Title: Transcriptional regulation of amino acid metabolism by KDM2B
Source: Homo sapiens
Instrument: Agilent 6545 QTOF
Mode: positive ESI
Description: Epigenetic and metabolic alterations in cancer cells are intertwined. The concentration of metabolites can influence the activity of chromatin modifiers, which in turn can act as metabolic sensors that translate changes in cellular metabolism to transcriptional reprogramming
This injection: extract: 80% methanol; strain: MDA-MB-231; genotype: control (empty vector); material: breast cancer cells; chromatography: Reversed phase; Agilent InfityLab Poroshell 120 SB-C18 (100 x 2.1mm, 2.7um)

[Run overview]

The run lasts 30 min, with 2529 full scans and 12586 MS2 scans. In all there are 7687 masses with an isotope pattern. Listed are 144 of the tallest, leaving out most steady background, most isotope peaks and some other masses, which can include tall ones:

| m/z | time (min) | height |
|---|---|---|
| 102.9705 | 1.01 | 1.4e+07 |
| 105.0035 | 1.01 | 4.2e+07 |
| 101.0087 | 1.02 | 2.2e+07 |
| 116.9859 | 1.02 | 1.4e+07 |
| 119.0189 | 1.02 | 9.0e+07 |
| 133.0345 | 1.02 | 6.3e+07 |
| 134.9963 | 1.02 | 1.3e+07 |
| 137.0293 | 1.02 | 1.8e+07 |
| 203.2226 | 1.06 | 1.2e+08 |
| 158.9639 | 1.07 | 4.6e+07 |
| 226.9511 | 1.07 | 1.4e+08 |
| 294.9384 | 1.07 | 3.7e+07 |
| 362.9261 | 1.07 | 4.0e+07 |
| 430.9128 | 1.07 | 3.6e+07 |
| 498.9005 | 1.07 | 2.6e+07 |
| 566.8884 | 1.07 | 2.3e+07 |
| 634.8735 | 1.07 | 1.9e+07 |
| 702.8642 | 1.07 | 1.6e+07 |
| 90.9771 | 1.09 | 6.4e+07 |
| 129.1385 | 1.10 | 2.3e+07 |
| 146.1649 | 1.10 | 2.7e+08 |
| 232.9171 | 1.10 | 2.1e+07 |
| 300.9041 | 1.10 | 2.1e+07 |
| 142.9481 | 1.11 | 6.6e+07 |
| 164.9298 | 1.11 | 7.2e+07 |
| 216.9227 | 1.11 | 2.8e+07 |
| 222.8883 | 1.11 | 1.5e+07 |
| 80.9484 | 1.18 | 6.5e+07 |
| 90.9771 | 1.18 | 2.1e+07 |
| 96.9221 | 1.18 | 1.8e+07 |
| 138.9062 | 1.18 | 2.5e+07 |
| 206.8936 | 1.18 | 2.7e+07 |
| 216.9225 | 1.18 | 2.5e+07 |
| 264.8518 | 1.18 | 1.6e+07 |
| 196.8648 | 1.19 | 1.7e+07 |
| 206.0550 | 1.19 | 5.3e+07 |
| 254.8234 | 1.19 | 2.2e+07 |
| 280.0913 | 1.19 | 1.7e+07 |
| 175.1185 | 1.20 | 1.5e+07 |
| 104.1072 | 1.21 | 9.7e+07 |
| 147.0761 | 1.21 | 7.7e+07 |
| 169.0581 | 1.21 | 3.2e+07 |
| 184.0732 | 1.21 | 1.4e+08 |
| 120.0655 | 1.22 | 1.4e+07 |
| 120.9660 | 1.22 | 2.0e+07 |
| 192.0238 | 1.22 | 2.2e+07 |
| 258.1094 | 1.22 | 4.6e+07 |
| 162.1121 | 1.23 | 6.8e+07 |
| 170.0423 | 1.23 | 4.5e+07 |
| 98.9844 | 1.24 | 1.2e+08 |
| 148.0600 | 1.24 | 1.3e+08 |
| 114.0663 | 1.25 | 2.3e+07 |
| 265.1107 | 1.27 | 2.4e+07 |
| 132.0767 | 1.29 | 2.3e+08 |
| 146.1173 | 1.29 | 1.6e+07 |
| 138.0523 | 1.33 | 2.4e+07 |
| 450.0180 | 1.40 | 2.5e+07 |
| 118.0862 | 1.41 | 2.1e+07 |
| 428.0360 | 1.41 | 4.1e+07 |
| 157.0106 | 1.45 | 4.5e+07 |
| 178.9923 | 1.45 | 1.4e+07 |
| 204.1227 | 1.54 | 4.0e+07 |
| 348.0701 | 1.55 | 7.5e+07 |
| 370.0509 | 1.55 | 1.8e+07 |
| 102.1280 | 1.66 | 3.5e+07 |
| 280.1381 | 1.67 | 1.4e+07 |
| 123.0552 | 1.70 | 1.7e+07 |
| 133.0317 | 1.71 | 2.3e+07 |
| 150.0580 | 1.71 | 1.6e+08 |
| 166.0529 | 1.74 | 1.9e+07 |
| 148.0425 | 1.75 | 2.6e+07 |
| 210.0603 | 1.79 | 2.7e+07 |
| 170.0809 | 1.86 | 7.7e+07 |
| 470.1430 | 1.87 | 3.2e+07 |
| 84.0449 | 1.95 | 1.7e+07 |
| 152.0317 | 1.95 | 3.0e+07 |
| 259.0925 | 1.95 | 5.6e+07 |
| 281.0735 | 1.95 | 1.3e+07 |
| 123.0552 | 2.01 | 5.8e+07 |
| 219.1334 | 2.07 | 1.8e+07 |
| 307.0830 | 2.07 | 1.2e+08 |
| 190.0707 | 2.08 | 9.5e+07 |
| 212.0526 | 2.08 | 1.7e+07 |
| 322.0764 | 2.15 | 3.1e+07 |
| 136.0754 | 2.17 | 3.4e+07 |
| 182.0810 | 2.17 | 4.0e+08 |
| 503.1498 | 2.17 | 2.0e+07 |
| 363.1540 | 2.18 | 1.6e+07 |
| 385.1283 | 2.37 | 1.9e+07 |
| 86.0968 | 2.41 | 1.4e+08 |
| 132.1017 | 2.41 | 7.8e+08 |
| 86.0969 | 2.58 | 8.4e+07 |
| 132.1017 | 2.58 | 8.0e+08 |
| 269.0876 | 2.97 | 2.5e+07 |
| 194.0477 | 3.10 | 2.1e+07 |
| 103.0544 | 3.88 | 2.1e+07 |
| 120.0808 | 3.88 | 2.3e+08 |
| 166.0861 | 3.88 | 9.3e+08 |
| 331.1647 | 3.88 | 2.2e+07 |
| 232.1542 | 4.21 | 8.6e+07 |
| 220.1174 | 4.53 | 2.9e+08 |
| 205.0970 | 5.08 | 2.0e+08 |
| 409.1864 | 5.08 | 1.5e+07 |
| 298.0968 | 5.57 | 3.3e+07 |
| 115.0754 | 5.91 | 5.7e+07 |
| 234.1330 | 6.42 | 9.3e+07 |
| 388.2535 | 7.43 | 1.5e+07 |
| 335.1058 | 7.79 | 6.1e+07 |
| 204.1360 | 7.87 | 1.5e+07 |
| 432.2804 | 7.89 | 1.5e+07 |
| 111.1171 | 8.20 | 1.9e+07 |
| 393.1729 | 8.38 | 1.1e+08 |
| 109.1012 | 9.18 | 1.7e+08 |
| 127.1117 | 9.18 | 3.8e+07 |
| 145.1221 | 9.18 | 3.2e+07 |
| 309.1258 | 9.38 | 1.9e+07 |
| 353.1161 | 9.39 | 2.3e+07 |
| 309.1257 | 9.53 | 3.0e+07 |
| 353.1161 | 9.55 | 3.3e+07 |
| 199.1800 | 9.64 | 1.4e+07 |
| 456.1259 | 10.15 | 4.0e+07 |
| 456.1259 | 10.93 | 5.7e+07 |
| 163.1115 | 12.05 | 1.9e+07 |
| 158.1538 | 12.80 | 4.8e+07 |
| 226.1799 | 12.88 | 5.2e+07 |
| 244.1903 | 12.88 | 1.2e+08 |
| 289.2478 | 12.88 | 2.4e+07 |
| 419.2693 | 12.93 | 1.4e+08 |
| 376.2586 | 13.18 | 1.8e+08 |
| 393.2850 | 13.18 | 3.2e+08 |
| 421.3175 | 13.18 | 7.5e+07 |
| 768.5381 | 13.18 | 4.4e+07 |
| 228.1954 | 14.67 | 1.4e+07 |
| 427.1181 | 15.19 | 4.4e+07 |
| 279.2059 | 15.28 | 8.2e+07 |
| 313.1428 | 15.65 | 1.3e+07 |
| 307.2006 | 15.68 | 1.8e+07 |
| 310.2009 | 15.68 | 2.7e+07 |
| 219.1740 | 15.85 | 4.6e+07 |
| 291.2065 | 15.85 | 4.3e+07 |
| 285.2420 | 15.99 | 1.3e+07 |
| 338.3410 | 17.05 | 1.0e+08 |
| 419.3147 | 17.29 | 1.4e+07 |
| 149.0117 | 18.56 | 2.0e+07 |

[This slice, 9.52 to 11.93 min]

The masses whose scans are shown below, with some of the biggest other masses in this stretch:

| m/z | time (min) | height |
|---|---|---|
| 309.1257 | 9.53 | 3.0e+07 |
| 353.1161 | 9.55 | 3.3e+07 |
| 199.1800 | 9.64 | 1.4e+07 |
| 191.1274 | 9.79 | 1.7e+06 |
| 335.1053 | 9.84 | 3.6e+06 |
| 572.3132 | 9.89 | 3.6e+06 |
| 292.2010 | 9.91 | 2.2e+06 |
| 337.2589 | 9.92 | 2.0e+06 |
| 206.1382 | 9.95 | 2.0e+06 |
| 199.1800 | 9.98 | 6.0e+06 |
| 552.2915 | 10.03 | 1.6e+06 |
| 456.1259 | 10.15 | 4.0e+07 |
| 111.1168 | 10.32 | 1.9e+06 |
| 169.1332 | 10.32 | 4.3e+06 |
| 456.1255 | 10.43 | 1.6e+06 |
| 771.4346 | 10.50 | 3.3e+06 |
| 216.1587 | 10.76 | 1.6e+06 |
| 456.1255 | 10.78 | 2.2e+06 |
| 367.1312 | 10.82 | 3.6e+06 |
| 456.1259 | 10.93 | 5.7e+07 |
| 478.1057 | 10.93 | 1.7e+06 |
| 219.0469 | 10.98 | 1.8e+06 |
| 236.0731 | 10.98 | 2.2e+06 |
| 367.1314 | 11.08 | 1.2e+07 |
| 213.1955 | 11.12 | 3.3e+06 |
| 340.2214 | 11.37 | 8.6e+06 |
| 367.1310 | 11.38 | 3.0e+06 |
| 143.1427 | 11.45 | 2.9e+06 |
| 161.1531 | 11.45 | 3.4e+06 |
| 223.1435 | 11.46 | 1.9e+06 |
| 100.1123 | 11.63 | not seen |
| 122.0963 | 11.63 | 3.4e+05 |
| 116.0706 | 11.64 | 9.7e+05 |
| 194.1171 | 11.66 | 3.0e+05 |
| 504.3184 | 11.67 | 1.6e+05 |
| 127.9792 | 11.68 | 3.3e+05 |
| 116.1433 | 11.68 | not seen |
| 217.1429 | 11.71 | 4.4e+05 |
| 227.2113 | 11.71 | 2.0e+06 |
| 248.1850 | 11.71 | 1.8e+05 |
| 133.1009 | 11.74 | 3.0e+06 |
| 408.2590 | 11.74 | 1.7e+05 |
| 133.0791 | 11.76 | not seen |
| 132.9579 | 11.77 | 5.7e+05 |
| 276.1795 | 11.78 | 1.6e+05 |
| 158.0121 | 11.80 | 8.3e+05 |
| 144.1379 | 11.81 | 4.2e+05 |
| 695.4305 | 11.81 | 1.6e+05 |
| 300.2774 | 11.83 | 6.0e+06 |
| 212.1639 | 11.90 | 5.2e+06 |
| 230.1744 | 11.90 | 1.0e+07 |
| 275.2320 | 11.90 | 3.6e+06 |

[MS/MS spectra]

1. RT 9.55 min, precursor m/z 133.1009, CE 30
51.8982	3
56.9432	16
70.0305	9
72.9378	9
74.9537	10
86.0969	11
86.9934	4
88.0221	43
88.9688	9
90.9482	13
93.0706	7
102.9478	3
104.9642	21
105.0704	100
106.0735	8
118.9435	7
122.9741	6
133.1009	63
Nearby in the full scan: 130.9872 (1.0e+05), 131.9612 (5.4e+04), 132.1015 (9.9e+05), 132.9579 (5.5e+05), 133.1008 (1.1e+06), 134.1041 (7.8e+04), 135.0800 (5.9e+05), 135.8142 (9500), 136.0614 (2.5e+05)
Losses from the precursor: C2H4 to 105.0704. Fragments with one fitting formula: 105.0704 C8H9+, 93.0706 C7H9+.

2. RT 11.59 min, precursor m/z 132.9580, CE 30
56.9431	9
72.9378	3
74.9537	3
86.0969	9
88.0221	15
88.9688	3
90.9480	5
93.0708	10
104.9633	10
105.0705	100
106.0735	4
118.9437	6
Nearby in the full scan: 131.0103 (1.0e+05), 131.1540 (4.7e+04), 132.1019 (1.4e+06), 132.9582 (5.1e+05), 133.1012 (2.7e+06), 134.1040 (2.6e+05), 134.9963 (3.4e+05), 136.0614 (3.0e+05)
Not annotated. The spectrum may be mixed.

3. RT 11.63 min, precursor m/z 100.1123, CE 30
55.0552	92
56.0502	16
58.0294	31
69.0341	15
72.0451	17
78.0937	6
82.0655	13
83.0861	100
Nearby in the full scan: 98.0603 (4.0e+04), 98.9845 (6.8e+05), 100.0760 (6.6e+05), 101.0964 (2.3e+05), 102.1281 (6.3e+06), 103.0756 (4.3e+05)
Tentatively Cyclohexylamine, NC1CCCCC1 or a related isomer (C6H13N, [M+H]+). Estimated probability 0.54. Likely class: Organonitrogen compounds.
Peak assignments: m/z 55.0552 C4H7+ loss of C2H7N; m/z 56.0502 C3H6N+ loss of C3H8; m/z 83.0861 C6H11+ loss of NH3
Candidates for C6H13N [M+H]+, with the chance of each: Cyclohexylamine, NC1CCCCC1 (41%); none of these (59%)

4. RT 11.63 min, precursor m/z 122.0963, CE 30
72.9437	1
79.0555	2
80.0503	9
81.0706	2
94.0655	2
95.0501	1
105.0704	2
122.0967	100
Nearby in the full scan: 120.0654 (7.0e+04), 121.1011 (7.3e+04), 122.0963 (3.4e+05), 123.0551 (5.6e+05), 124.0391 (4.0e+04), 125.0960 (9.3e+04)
C8H12N+; most likely C8H11N as [M+H]+. No structure assigned. Estimated probability 0.84.
Peak assignments: m/z 80.0503 C5H6N+ loss of C3H6; m/z 81.0706 C6H9+ loss of C2H3N; m/z 94.0655 C6H8N+ loss of C2H4; m/z 105.0704 C8H9+ loss of NH3; m/z 122.0967 C8H12N+ precursor

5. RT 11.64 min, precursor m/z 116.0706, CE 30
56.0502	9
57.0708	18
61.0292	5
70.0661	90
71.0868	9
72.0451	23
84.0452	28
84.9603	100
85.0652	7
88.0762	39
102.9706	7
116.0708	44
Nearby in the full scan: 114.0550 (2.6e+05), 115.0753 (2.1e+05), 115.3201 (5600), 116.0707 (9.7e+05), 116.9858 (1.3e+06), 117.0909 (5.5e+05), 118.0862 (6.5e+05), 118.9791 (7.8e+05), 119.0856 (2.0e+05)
C5H10NO2+; most likely C5H9NO2 as [M+H]+. No structure assigned. Estimated probability 0.91.
Peak assignments: m/z 56.0502 C3H6N+ loss of C2H4O2; m/z 57.0708 C4H9+ loss of CHNO2; m/z 61.0292 C2H5O2+ loss of C3H5N; m/z 70.0661 C4H8N+ loss of CH2O2; m/z 72.0451 C3H6NO+ loss of C2H4O; m/z 84.0452 C4H6NO+ loss of CH4O; m/z 88.0762 C4H10NO+ loss of CO; m/z 116.0708 C5H10NO2+ precursor

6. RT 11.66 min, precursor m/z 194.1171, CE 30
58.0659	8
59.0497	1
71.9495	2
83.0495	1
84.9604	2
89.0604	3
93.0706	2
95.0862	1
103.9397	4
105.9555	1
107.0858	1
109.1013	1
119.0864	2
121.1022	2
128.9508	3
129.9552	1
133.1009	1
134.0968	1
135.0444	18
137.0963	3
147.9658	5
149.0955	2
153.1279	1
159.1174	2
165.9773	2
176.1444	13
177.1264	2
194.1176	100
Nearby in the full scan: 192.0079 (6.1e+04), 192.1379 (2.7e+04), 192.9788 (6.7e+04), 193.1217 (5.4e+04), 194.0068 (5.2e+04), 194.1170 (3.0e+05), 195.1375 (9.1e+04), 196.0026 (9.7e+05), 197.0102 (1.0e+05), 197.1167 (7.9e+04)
C11H16NO2+; most likely C11H15NO2 as [M+H]+. No structure assigned.

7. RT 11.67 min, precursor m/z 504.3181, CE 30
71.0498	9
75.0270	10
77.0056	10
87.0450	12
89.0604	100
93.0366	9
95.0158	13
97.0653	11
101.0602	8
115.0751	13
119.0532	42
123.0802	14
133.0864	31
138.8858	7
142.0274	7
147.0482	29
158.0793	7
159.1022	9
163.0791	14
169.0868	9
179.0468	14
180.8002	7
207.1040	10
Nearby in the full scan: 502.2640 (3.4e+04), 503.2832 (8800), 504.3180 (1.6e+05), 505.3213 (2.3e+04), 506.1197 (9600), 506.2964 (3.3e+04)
Fragments with one fitting formula: 169.0868 C9H13O3+, 159.1022 C8H15O3+, 133.0864 C6H13O3+, 101.0602 C5H9O2+, 97.0653 C6H9O+, 89.0604 C4H9O2+, 71.0498 C4H7O+.

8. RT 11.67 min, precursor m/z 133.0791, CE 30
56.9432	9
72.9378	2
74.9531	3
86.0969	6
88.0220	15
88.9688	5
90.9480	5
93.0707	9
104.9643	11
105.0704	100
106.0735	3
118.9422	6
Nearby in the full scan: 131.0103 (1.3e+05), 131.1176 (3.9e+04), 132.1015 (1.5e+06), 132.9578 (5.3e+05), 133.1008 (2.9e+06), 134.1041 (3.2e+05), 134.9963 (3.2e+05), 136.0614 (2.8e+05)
Tentative composition C5H13N2S+. Some main peaks are unassigned, so the spectrum may be mixed.

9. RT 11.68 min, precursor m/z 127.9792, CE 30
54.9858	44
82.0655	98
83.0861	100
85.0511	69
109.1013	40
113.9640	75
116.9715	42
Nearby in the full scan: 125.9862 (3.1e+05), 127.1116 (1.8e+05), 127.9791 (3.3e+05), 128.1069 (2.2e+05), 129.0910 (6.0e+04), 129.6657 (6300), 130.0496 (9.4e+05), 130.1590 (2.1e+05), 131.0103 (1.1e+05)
Likely iron adduct ion: FeC3H6NO+. A better scan would help confirm this. Estimated probability 0.92.

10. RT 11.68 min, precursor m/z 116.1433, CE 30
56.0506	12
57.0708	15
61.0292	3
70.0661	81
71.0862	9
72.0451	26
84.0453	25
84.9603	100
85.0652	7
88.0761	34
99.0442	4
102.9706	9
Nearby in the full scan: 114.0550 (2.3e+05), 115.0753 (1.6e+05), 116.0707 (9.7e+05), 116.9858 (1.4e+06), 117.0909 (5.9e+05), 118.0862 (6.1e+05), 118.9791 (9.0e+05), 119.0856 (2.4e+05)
Losses from the precursor: C3H9N to 57.0708. Fragments with one fitting formula: 71.0862 C5H11+.

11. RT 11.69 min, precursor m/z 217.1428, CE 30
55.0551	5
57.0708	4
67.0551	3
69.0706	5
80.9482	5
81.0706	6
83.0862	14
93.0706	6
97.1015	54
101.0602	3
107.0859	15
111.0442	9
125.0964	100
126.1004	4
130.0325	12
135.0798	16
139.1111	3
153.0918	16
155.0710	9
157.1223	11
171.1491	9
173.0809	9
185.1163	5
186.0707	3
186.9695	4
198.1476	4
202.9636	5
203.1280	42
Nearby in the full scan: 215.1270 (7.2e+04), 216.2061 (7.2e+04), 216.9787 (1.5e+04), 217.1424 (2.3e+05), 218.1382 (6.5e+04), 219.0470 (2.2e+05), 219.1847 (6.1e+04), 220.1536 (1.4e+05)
Tentatively Dimethyl azelate, COC(=O)CCCCCCCC(=O)OC or a related isomer (C11H20O4, [M+H]+). Estimated probability 0.52. Likely class: Fatty Acyls.
Peak assignments: m/z 55.0551 C4H7+; m/z 69.0706 C5H9+; m/z 81.0706 C6H9+; m/z 83.0862 C6H11+; m/z 93.0706 C7H9+; m/z 97.1015 C7H13+; m/z 107.0859 C8H11+; m/z 111.0442 C6H7O2+; m/z 125.0964 C8H13O+ loss of C3H8O3; m/z 153.0918 C9H13O2+; m/z 155.0710 C8H11O3+; m/z 157.1223 C9H17O2+ loss of C2H4O2; m/z 173.0809 C8H13O4+ loss of C3H8; m/z 203.1280 C10H19O4+ loss of CH2
Candidates for C11H20O4 [M+H]+, with the chance of each: Dimethyl azelate, COC(=O)CCCCCCCC(=O)OC (40%); 10-Methoxy-10-oxodecanoic acid, COC(=O)CCCCCCCCC(=O)O (4%); none of these (56%)

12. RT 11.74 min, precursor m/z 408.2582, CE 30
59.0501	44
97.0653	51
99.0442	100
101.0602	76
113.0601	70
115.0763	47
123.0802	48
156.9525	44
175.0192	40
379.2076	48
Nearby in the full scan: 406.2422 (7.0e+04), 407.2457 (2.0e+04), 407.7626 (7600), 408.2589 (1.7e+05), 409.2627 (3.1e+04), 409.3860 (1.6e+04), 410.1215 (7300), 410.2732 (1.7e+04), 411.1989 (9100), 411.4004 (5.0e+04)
Tentative composition C19H38NO8+. Estimated probability 0.76.
Peak assignments: m/z 59.0501 C3H7O+; m/z 97.0653 C6H9O+; m/z 99.0442 C5H7O2+; m/z 101.0602 C5H9O2+; m/z 113.0601 C6H9O2+; m/z 115.0763 C6H11O2+; m/z 123.0802 C8H11O+
Candidates for C19H34O8 [M+NH4]+, with the chance of each: C=C(C)C(=O)OCCOC(CC(CC)OCCO)OCCCCCC(=O)O (12%); none of these (88%)

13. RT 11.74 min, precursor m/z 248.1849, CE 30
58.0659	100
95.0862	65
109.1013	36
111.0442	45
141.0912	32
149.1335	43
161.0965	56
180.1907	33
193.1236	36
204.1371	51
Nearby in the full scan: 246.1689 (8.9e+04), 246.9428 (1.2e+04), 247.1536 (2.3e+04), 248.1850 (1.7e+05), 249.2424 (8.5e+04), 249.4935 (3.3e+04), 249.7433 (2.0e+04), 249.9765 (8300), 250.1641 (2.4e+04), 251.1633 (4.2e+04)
C12H26NO4+; most likely C12H25NO4 as [M+H]+. No structure assigned. Estimated probability 0.74.
Peak assignments: m/z 58.0659 C3H8N+; m/z 95.0862 C7H11+; m/z 109.1013 C8H13+; m/z 111.0442 C6H7O2+; m/z 149.1335 C11H17+
Candidates for C12H22O4 [M+NH4]+, with the chance of each: Dodecanedioic acid, O=C(O)CCCCCCCCCCC(=O)O (18%); none of these (82%)

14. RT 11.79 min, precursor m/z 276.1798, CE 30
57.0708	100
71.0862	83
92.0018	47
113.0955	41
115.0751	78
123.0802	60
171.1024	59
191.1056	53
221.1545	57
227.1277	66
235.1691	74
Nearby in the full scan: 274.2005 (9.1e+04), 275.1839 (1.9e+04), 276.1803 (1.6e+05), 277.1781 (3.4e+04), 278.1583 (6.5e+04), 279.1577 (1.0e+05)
Tentative composition C13H26NO5+. Estimated probability 0.71.
Peak assignments: m/z 57.0708 C4H9+; m/z 71.0862 C5H11+; m/z 113.0955 C7H13O+; m/z 115.0751 C6H11O2+; m/z 123.0802 C8H11O+; m/z 171.1024 C9H15O3+; m/z 227.1277 C12H19O4+

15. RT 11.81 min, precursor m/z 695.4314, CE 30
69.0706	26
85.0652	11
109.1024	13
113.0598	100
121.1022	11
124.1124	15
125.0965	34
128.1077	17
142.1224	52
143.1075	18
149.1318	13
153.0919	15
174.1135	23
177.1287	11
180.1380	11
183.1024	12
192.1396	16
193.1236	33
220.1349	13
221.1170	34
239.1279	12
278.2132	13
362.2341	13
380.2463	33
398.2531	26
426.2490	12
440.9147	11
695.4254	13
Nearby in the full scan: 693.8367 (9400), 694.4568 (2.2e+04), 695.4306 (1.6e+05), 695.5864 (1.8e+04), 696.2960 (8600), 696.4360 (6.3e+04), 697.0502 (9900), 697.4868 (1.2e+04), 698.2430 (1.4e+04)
Fragments with one fitting formula: 174.1135 C8H16NO3+, 153.0919 C9H13O2+, 143.1075 C8H15O2+, 128.1077 C7H14NO+, 125.0965 C8H13O+, 124.1124 C8H14N+, 113.0598 C6H9O2+, 85.0652 C5H9O+, 69.0706 C5H9+.

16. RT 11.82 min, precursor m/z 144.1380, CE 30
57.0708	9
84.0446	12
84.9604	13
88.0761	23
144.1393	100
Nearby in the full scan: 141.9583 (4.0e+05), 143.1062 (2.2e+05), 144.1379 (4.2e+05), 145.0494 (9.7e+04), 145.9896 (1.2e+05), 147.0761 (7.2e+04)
C8H18NO+; most likely C8H17NO as [M+H]+. No structure assigned. Estimated probability 0.98.
Peak assignments: m/z 57.0708 C4H9+ loss of C4H9NO; m/z 88.0761 C4H10NO+ loss of C4H8; m/z 144.1393 C8H18NO+ precursor
Candidates for C8H17NO [M+H]+, with the chance of each: Valnoctamide, CCC(C)C(CC)C(N)=O (16%); none of these (84%)

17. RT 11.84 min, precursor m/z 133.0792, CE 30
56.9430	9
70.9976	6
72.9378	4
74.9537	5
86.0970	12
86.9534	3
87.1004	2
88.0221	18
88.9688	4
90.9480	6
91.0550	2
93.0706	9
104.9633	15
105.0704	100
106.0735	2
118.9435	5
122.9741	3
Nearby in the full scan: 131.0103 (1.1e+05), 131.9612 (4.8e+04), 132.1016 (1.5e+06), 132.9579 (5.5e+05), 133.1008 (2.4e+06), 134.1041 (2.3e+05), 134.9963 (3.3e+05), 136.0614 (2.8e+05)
Tentative composition C5H13N2S+. Some main peaks are unassigned, so the spectrum may be mixed.

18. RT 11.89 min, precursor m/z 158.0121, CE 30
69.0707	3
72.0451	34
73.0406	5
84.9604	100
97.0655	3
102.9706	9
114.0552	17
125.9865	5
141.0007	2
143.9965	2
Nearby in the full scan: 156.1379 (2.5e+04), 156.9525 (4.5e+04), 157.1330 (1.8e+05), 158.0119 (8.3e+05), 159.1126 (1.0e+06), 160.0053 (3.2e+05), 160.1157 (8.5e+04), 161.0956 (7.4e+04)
Unassigned.

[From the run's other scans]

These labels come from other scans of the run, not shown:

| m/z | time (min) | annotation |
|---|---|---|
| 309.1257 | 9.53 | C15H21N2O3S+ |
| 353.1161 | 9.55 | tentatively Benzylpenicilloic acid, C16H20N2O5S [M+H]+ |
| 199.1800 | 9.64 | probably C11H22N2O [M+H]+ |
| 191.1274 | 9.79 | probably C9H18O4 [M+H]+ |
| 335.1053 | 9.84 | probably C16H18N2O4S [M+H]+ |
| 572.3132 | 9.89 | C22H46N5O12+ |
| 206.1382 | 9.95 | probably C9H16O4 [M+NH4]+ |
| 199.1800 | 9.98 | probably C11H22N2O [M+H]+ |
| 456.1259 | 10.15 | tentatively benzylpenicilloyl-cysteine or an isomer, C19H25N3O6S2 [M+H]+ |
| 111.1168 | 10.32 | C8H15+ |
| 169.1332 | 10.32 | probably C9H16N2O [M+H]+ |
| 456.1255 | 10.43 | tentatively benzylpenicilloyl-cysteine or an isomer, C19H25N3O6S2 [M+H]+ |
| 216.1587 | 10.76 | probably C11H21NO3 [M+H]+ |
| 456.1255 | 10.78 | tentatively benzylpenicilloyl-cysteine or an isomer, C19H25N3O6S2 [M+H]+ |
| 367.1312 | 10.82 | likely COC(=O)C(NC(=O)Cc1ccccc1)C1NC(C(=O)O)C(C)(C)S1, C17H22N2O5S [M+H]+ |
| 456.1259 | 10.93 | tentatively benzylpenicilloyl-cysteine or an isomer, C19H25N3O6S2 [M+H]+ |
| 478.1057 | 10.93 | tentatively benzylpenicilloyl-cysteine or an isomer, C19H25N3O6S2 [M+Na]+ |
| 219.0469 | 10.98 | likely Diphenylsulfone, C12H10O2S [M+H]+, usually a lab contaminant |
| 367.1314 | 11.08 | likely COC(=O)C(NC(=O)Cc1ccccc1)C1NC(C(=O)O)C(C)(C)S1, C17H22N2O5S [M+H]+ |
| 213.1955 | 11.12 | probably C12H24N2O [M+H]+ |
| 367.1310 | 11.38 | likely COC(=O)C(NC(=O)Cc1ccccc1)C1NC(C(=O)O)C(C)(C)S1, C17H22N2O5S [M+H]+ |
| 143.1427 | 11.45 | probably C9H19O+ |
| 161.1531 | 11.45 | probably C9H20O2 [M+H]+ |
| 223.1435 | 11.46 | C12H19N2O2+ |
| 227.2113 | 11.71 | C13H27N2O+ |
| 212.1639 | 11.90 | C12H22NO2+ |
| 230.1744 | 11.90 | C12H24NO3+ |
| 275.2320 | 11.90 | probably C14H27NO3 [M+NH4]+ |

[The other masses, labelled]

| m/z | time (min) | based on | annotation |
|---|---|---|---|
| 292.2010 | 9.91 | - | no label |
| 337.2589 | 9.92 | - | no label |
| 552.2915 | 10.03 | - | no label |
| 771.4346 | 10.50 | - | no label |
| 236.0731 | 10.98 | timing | probably [M+NH4]+ of the molecule that gives 219.0469 (likely Diphenylsulfone), usually a lab contaminant |
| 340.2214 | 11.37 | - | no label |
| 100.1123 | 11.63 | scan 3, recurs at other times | tentatively Cyclohexylamine or an isomer, C6H13N [M+H]+, usually a lab contaminant (not in the survey scan, so doubtful) (perhaps background, or a peak's tail) |
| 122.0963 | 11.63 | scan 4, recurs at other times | probably C8H11N [M+H]+ (perhaps background, or a peak's tail) |
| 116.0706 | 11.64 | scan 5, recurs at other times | probably C5H9NO2 [M+H]+ (perhaps background, or a peak's tail) |
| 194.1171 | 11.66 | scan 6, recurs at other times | probably C11H15NO2 [M+H]+ (perhaps background, or a peak's tail) |
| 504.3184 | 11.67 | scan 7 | no label |
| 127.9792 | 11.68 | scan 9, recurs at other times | probably an iron adduct ion (perhaps background, or a peak's tail) |
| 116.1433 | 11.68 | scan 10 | no label |
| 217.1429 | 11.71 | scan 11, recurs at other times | tentatively Dimethyl azelate or an isomer, C11H20O4 [M+H]+ (perhaps background, or a peak's tail) |
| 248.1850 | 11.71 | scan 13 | probably C12H25NO4 [M+H]+ |
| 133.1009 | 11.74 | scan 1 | no label |
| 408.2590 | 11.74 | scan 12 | tentatively C19H38NO8+ |
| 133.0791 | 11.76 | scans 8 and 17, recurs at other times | tentatively C5H13N2S+ (the spectrum may be mixed) (not in the survey scan, so doubtful) (perhaps background, or a peak's tail) |
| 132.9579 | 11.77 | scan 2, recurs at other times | no label (perhaps background, or a peak's tail) |
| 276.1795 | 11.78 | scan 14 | tentatively C13H26NO5+ |
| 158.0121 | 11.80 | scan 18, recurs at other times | no label (perhaps background, or a peak's tail) |
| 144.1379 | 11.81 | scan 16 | probably C8H17NO [M+H]+ |
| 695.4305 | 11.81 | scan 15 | no label |
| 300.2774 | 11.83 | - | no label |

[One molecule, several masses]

- At 10.98 min, 2 masses probably come from one molecule, likely Diphenylsulfone (C12H10O2S), usually a lab contaminant: 219.0469 [M+H]+ and 236.0731 [M+NH4]+.